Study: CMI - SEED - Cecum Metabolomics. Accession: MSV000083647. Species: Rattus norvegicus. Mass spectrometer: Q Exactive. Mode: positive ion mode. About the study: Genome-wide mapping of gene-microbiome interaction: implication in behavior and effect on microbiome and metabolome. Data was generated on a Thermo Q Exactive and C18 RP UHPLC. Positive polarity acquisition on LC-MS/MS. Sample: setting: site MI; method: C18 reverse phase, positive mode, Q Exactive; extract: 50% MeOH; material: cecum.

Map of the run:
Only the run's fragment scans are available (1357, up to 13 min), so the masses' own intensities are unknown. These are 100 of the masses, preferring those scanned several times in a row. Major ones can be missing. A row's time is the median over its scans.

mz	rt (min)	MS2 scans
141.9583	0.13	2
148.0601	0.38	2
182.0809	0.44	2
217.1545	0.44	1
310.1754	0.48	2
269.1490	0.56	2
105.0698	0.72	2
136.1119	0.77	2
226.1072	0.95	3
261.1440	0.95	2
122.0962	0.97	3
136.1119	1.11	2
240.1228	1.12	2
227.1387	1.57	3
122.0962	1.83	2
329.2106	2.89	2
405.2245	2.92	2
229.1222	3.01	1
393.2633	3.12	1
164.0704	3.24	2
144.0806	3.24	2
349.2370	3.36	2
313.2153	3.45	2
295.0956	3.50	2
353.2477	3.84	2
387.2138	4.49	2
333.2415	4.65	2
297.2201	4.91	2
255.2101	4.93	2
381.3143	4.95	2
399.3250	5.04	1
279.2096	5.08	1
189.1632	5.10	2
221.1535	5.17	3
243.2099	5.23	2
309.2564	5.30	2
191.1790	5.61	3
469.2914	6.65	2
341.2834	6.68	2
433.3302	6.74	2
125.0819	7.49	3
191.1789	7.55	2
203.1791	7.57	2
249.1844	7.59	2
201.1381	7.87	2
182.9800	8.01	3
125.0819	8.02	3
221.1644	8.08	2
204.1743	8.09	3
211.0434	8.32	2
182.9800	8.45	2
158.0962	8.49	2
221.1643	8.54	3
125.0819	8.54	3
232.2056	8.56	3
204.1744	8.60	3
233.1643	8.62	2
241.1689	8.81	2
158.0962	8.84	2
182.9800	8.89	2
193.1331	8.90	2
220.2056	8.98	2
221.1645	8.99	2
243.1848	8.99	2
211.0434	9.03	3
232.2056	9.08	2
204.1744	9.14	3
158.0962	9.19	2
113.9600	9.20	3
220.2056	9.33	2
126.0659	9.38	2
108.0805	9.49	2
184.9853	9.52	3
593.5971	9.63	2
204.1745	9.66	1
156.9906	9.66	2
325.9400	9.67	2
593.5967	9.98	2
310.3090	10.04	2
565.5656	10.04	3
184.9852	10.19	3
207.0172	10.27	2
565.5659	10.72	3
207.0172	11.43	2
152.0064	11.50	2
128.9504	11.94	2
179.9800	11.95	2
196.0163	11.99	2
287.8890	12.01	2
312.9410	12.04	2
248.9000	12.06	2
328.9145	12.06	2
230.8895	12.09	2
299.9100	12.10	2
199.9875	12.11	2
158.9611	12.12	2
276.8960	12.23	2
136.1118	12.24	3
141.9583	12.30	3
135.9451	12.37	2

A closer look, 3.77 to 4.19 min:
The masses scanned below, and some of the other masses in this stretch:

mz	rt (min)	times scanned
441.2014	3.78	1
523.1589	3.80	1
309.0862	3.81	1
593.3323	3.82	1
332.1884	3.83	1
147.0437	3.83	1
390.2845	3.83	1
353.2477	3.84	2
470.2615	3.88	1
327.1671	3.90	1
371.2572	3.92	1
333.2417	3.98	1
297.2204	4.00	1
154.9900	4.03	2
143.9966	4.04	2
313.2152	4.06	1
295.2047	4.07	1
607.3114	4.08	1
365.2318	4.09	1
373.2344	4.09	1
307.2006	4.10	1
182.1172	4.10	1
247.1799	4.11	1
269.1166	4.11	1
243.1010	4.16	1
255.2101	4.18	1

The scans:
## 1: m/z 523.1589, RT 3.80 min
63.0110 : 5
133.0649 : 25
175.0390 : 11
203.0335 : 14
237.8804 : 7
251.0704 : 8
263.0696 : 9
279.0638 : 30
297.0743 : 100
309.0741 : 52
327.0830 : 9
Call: Candidate ion formulas, none certain: C28H27O10+ 0.90. If C28H27O10+: assigned ions: 309.0741 C18H13O5+, 297.0743 C17H13O5+, 279.0638 C17H11O4+, 263.0696 C17H11O3+, 251.0704 C16H11O3+, 203.0335 C11H7O4+, 175.0390 C10H7O3+, 133.0649 C9H9O+.

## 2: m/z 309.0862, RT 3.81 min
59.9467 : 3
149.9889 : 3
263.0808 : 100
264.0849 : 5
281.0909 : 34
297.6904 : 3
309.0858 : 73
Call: Likely Flazin, O=C(O)c1cc2c([nH]c3ccccc32)c(-c2ccc(CO)o2)n1 (C17H12N2O4, [M+H]+). Estimated probability 0.74.
Possible structures for C17H12N2O4 [M+H]+ (probability):
  Flazin, O=C(O)c1cc2c([nH]c3ccccc32)c(-c2ccc(CO)o2)n1 (0.74)
  not listed (0.26)
Peak formulas, by exact mass:
  263.0808 C16H11N2O2+ (CH2O2 lost)
  281.0909 C16H13N2O3+ (CO lost)
  309.0858 precursor

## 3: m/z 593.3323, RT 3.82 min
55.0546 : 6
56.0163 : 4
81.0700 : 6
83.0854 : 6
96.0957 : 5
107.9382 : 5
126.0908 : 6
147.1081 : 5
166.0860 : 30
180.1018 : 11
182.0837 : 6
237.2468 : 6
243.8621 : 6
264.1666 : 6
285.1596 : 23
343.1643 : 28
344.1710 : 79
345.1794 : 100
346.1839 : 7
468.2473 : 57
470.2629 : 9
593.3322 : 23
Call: Tentatively Urobilinogen, CCC1=C(C)C(Cc2[nH]c(Cc3[nH]c(CC4NC(=O)C(C)=C4CC)c(C)c3CCC(=O)O)c(CCC(=O)O)c2C)NC1=O (C33H44N4O6, [M+H]+). Estimated probability 0.51. Likely class: Tetrapyrroles and derivatives.
Possible structures for C33H44N4O6 [M+H]+ (probability):
  Urobilinogen, CCC1=C(C)C(Cc2[nH]c(Cc3[nH]c(CC4NC(=O)C(C)=C4CC)c(C)c3CCC(=O)O)c(CCC(=O)O)c2C)NC1=O (0.51)
  not listed (0.49)
Peak formulas, by exact mass:
  55.0546 C4H7+
  81.0700 C6H9+
  83.0854 C6H11+
  126.0908 C7H12NO+
  166.0860 C9H12NO2+
  180.1018 C10H14NO2+
  285.1596 C17H21N2O2+
  343.1643 C19H23N2O4+
  345.1794 C19H25N2O4+
  468.2473 C26H34N3O5+ (C7H11NO lost)
  470.2629 C26H36N3O5+ (C7H9NO lost)
  593.3322 precursor

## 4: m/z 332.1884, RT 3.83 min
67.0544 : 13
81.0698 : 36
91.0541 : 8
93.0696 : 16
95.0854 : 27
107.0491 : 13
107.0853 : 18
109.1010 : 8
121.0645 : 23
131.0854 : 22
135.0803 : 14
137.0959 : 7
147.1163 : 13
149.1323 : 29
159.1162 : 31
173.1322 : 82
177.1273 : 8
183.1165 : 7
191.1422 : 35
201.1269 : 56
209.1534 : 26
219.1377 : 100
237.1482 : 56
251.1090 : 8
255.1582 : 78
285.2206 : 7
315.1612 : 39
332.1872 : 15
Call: Composition C16H30NO4S+; not identified further. Estimated probability 0.90.
Peak formulas, by exact mass:
  67.0544 C5H7+
  81.0698 C6H9+
  91.0541 C7H7+
  93.0696 C7H9+
  95.0854 C7H11+
  107.0491 C7H7O+
  107.0853 C8H11+
  109.1010 C8H13+
  121.0645 C8H9O+
  131.0854 C10H11+
  135.0803 C9H11O+
  137.0959 C9H13O+ (C7H17NO3S lost)
  147.1163 C11H15+
  149.1323 C11H17+ (C5H13NO4S lost)
  159.1162 C12H15+
  173.1322 C13H17+
  177.1273 C12H17O+
  183.1165 C14H15+
  191.1422 C13H19O+
  201.1269 C14H17O+
  209.1534 C13H21O2+ (C3H9NO2S lost)
  219.1377 C14H19O2+
  237.1482 C14H21O3+
  251.1090 C14H19O2S+
  255.1582 C14H23O4+ (C2H7NS lost)
  315.1612 C16H27O4S+ (NH3 lost)
  332.1872 precursor

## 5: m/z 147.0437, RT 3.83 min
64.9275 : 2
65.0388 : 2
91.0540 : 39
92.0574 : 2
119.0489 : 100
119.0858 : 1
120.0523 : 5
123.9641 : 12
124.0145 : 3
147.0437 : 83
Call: Composition C9H7O2+; not identified further. Estimated probability 1.00.
Peak formulas, by exact mass:
  91.0540 C7H7+ (C2O2 lost)
  119.0489 C8H7O+ (CO lost)
  147.0437 precursor

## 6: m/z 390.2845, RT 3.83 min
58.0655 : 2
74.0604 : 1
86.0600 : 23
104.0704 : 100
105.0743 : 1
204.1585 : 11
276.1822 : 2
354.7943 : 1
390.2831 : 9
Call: Best ion formula, uncertain: C20H40NO6+. This scan alone may not settle the call. Estimated probability 0.81.
Peak formulas, by exact mass:
  86.0600 C4H8NO+
  104.0704 C4H10NO2+
  204.1585 C10H22NO3+ (C10H18O3 lost)
  390.2831 precursor

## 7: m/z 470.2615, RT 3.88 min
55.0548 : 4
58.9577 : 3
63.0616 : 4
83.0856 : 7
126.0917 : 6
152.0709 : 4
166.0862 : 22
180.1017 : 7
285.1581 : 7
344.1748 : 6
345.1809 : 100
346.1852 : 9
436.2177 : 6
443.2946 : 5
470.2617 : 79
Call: Low-mass fragments fit 166.0862 C9H12NO2+, 126.0917 C7H12NO+, 83.0856 C6H11+.

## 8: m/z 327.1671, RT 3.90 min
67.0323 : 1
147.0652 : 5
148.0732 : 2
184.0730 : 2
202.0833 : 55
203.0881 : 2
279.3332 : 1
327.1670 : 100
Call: Best ion formula, uncertain: C17H24N2NaO3+. Estimated probability 0.69.
Peak formulas, by exact mass:
  202.0833 C10H13NNaO2+ (C7H11NO lost)
  327.1670 precursor

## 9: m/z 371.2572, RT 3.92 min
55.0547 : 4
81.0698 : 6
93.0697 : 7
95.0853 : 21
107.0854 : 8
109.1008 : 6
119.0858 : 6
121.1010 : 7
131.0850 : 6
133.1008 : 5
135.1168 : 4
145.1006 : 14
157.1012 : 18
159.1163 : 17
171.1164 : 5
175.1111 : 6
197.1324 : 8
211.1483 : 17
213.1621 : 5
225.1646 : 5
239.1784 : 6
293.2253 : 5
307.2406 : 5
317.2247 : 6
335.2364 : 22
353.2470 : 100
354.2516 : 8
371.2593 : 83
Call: Composition C24H35O3+; not identified further. Estimated probability 1.00. Likely class: Steroids and steroid derivatives.
Peak formulas, by exact mass:
  55.0547 C4H7+
  81.0698 C6H9+
  93.0697 C7H9+
  95.0853 C7H11+
  107.0854 C8H11+
  109.1008 C8H13+
  119.0858 C9H11+
  121.1010 C9H13+
  131.0850 C10H11+
  133.1008 C10H13+
  135.1168 C10H15+
  145.1006 C11H13+
  157.1012 C12H13+
  159.1163 C12H15+
  171.1164 C13H15+
  175.1111 C12H15O+ (C12H20O2 lost)
  197.1324 C15H17+ (C9H18O3 lost)
  211.1483 C16H19+ (C8H16O3 lost)
  239.1784 C18H23+ (C6H12O3 lost)
  293.2253 C22H29+ (C2H6O3 lost)
  307.2406 C23H31+ (CH2O2 + H2O lost)
  317.2247 C24H29+ (3 H2O lost)
  335.2364 C24H31O+ (2 H2O lost)
  353.2470 C24H33O2+ (H2O lost)
  371.2593 precursor

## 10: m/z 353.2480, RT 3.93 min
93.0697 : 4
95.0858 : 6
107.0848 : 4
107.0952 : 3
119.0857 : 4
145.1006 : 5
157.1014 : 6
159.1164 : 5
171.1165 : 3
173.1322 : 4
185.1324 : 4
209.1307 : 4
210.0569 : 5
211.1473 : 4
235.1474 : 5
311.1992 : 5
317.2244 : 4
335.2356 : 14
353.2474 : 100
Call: Composition C24H33O2+; not identified further. Estimated probability 0.94. Likely class: Steroids and steroid derivatives. This scan alone may not settle the call.
Peak formulas, by exact mass:
  93.0697 C7H9+
  95.0858 C7H11+
  107.0848 C8H11+
  119.0857 C9H11+
  145.1006 C11H13+
  157.1014 C12H13+ (C12H20O2 lost)
  159.1164 C12H15+ (C12H18O2 lost)
  171.1165 C13H15+ (C11H18O2 lost)
  173.1322 C13H17+ (C11H16O2 lost)
  185.1324 C14H17+ (C10H16O2 lost)
  211.1473 C16H19+ (C8H14O2 lost)
  235.1474 C18H19+ (C6H14O2 lost)
  311.1992 C21H27O2+ (C3H6 lost)
  335.2356 C24H31O+ (H2O lost)
  353.2474 precursor

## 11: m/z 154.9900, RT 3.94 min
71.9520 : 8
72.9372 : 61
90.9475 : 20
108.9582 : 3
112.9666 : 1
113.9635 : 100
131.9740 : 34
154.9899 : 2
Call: Likely inorganic or metal-containing ion. Estimated probability 0.80.

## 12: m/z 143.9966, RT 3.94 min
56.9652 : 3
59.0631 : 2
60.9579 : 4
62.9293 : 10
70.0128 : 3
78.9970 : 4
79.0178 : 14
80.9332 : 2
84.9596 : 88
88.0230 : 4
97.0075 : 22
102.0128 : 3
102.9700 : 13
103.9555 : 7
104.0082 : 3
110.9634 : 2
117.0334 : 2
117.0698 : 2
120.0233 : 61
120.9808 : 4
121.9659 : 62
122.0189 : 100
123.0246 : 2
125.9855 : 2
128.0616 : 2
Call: Likely inorganic or metal-containing ion. This scan alone may not settle the call. Estimated probability 0.78.

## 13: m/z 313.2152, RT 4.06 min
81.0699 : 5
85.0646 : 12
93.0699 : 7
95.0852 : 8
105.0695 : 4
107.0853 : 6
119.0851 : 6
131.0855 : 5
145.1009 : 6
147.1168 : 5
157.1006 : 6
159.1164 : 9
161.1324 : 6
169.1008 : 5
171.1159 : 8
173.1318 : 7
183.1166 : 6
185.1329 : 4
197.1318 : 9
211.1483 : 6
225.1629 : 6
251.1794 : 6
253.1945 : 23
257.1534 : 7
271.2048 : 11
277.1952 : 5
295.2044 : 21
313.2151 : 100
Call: Composition C21H29O2+; not identified further. Estimated probability 1.00.
Peak formulas, by exact mass:
  81.0699 C6H9+
  85.0646 C5H9O+
  93.0699 C7H9+
  95.0852 C7H11+
  105.0695 C8H9+
  107.0853 C8H11+
  119.0851 C9H11+ (C12H18O2 lost)
  131.0855 C10H11+ (C11H18O2 lost)
  145.1009 C11H13+ (C10H16O2 lost)
  147.1168 C11H15+ (C10H14O2 lost)
  157.1006 C12H13+ (C9H16O2 lost)
  159.1164 C12H15+ (C9H14O2 lost)
  161.1324 C12H17+ (C9H12O2 lost)
  169.1008 C13H13+ (C8H16O2 lost)
  171.1159 C13H15+ (C8H14O2 lost)
  173.1318 C13H17+ (C8H12O2 lost)
  183.1166 C14H15+ (C7H14O2 lost)
  185.1329 C14H17+ (C7H12O2 lost)
  197.1318 C15H17+ (C6H12O2 lost)
  211.1483 C16H19+ (C5H10O2 lost)
  225.1629 C17H21+ (C4H8O2 lost)
  251.1794 C19H23+ (C2H6O2 lost)
  253.1945 C19H25+ (C2H4O2 lost)
  257.1534 C17H21O2+ (C4H8 lost)
  271.2048 C19H27O+ (C2H2O lost)
  277.1952 C21H25+ (2 H2O lost)
  295.2044 C21H27O+ (H2O lost)
  313.2151 precursor

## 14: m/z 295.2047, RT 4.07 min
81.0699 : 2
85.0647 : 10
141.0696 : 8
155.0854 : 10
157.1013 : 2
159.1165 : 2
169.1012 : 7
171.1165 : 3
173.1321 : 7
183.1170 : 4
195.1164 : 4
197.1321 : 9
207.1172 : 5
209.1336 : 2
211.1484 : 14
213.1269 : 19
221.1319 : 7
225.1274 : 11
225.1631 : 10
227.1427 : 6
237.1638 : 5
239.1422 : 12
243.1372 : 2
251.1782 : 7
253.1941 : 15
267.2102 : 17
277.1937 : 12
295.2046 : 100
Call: Composition C21H27O+; not identified further. Estimated probability 0.92.
Peak formulas, by exact mass:
  81.0699 C6H9+
  85.0647 C5H9O+
  141.0696 C11H9+ (C10H18O lost)
  155.0854 C12H11+ (C9H16O lost)
  157.1013 C12H13+ (C9H14O lost)
  159.1165 C12H15+ (C9H12O lost)
  169.1012 C13H13+ (C8H14O lost)
  171.1165 C13H15+ (C8H12O lost)
  173.1321 C13H17+ (C8H10O lost)
  183.1170 C14H15+ (C7H12O lost)
  195.1164 C15H15+ (C6H12O lost)
  197.1321 C15H17+ (C6H10O lost)
  207.1172 C16H15+ (C5H12O lost)
  211.1484 C16H19+ (C5H8O lost)
  213.1269 C15H17O+ (C6H10 lost)
  221.1319 C17H17+ (C4H10O lost)
  225.1274 C16H17O+ (C5H10 lost)
  225.1631 C17H21+ (C4H6O lost)
  227.1427 C16H19O+ (C5H8 lost)
  237.1638 C18H21+ (C3H6O lost)
  239.1422 C17H19O+ (C4H8 lost)
  251.1782 C19H23+ (C2H4O lost)
  253.1941 C19H25+ (C2H2O lost)
  267.2102 C20H27+ (CO lost)
  277.1937 C21H25+ (H2O lost)
  295.2046 precursor

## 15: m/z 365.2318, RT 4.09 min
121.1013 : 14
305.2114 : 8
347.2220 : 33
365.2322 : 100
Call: Composition C21H33O5+; not identified further. Estimated probability 0.96.
Possible structures for C21H32O5 [M+H]+ (probability):
  CC12CCC(O)CC1CC(=O)OC1C2CCC2(C)C1CCC21OCCO1 (0.07)
  1-(3-heptanoyl-2,4,6-trihydroxy-5-methylphenyl)heptan-1-one, CCCCCCC(=O)c1c(O)c(C)c(O)c(C(=O)CCCCCC)c1O (0.04)
  not listed (0.89)
Peak formulas, by exact mass:
  121.1013 C9H13+
  305.2114 C19H29O3+ (C2H4O2 lost)
  347.2220 C21H31O4+ (H2O lost)
  365.2322 precursor

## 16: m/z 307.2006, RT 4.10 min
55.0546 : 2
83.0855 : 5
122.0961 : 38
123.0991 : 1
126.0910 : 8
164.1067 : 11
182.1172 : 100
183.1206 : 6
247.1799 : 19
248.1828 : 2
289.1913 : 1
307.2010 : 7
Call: Best ion formula, uncertain: C17H27N2O3+. Estimated probability 0.51.
Peak formulas, by exact mass:
  83.0855 C6H11+
  122.0961 C8H12N+ (C9H15NO3 lost)
  126.0910 C7H12NO+ (C10H15NO2 lost)
  164.1067 C10H14NO+ (C7H13NO2 lost)
  182.1172 C10H16NO2+ (C7H11NO lost)
  247.1799 C15H23N2O+ (C2H4O2 lost)
  307.2010 precursor

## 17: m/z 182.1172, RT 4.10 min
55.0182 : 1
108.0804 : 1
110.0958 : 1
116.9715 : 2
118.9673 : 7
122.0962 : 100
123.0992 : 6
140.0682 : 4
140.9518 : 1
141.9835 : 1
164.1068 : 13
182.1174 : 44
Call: Composition C10H16NO2+; not identified further. Estimated probability 1.00.
Peak formulas, by exact mass:
  122.0962 C8H12N+ (C2H4O2 lost)
  164.1068 C10H14NO+ (H2O lost)
  182.1174 precursor

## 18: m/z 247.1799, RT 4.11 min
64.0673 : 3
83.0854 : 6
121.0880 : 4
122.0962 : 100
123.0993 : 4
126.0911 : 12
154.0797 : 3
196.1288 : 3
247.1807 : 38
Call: Composition C15H23N2O+; not identified further. Estimated probability 0.98.
Peak formulas, by exact mass:
  83.0854 C6H11+ (C9H12N2O lost)
  122.0962 C8H12N+ (C7H11NO lost)
  126.0911 C7H12NO+ (C8H11N lost)
  247.1807 precursor

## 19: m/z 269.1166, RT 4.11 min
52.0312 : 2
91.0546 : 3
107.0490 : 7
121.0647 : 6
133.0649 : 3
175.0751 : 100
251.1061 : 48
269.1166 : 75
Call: Composition C17H17O3+; not identified further. Estimated probability 1.00.
Peak formulas, by exact mass:
  107.0490 C7H7O+ (C10H10O2 lost)
  121.0647 C8H9O+ (C9H8O2 lost)
  175.0751 C11H11O2+ (C6H6O lost)
  251.1061 C17H15O2+ (H2O lost)
  269.1166 precursor

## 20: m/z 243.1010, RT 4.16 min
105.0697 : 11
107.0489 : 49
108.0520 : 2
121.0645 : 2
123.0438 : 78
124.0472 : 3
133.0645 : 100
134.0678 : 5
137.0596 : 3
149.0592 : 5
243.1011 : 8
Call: [M+H]+, C15H14O3, Oc1ccc(C2COc3cc(O)ccc3C2)cc1, Equol [level 2]. (Phenylpropanoids and polyketides > Isoflavonoids).
Peak formulas, by exact mass:
  105.0697 C8H9+ (C7H6O3 lost)
  107.0489 C7H7O+ hydroxybenzyl
  121.0645 C8H9O+ (C7H6O2 lost)
  123.0438 C7H7O2+ (C8H8O lost)
  133.0645 C9H9O+ (C6H6O2 lost)
  137.0596 C8H9O2+ (C7H6O lost)
  149.0592 C9H9O2+ (piece *C1COc2cc(O)ccc2C1)
  243.1011 precursor

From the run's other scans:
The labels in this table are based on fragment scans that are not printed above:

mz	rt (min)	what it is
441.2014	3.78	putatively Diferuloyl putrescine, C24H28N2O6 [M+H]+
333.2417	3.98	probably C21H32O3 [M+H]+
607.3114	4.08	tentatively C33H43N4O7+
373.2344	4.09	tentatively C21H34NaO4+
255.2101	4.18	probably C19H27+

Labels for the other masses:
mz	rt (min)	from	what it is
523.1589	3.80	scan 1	no label
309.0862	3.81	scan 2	likely Flazin, C17H12N2O4 [M+H]+
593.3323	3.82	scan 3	tentatively Urobilinogen, C33H44N4O6 [M+H]+
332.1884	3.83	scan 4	C16H30NO4S+
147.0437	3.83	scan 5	C9H7O2+
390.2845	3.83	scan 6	tentatively C20H40NO6+
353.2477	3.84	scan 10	probably C24H33O2+
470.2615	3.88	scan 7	no label
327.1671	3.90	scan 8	tentatively C17H24N2NaO3+
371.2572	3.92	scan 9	C24H35O3+
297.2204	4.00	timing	probably [M+H-2H2O]+ of the molecule that gives 333.2417 (C21H32O3)
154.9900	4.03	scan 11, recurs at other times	probably an inorganic or metal-containing ion (perhaps background, or a peak's tail)
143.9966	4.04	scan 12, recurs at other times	probably an inorganic or metal-containing ion (perhaps background, or a peak's tail)
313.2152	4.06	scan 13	C21H29O2+
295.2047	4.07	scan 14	C21H27O+
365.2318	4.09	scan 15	C21H33O5+
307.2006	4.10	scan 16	tentatively C17H27N2O3+
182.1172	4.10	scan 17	C10H16NO2+
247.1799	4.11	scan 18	C15H23N2O+
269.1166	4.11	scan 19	C17H17O3+
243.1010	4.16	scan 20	putatively Equol, C15H14O3 [M+H]+

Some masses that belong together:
- At 3.98 min, 2 masses probably come from one molecule, C21H32O3: 333.2417 [M+H]+ and 297.2204 [M+H-2H2O]+.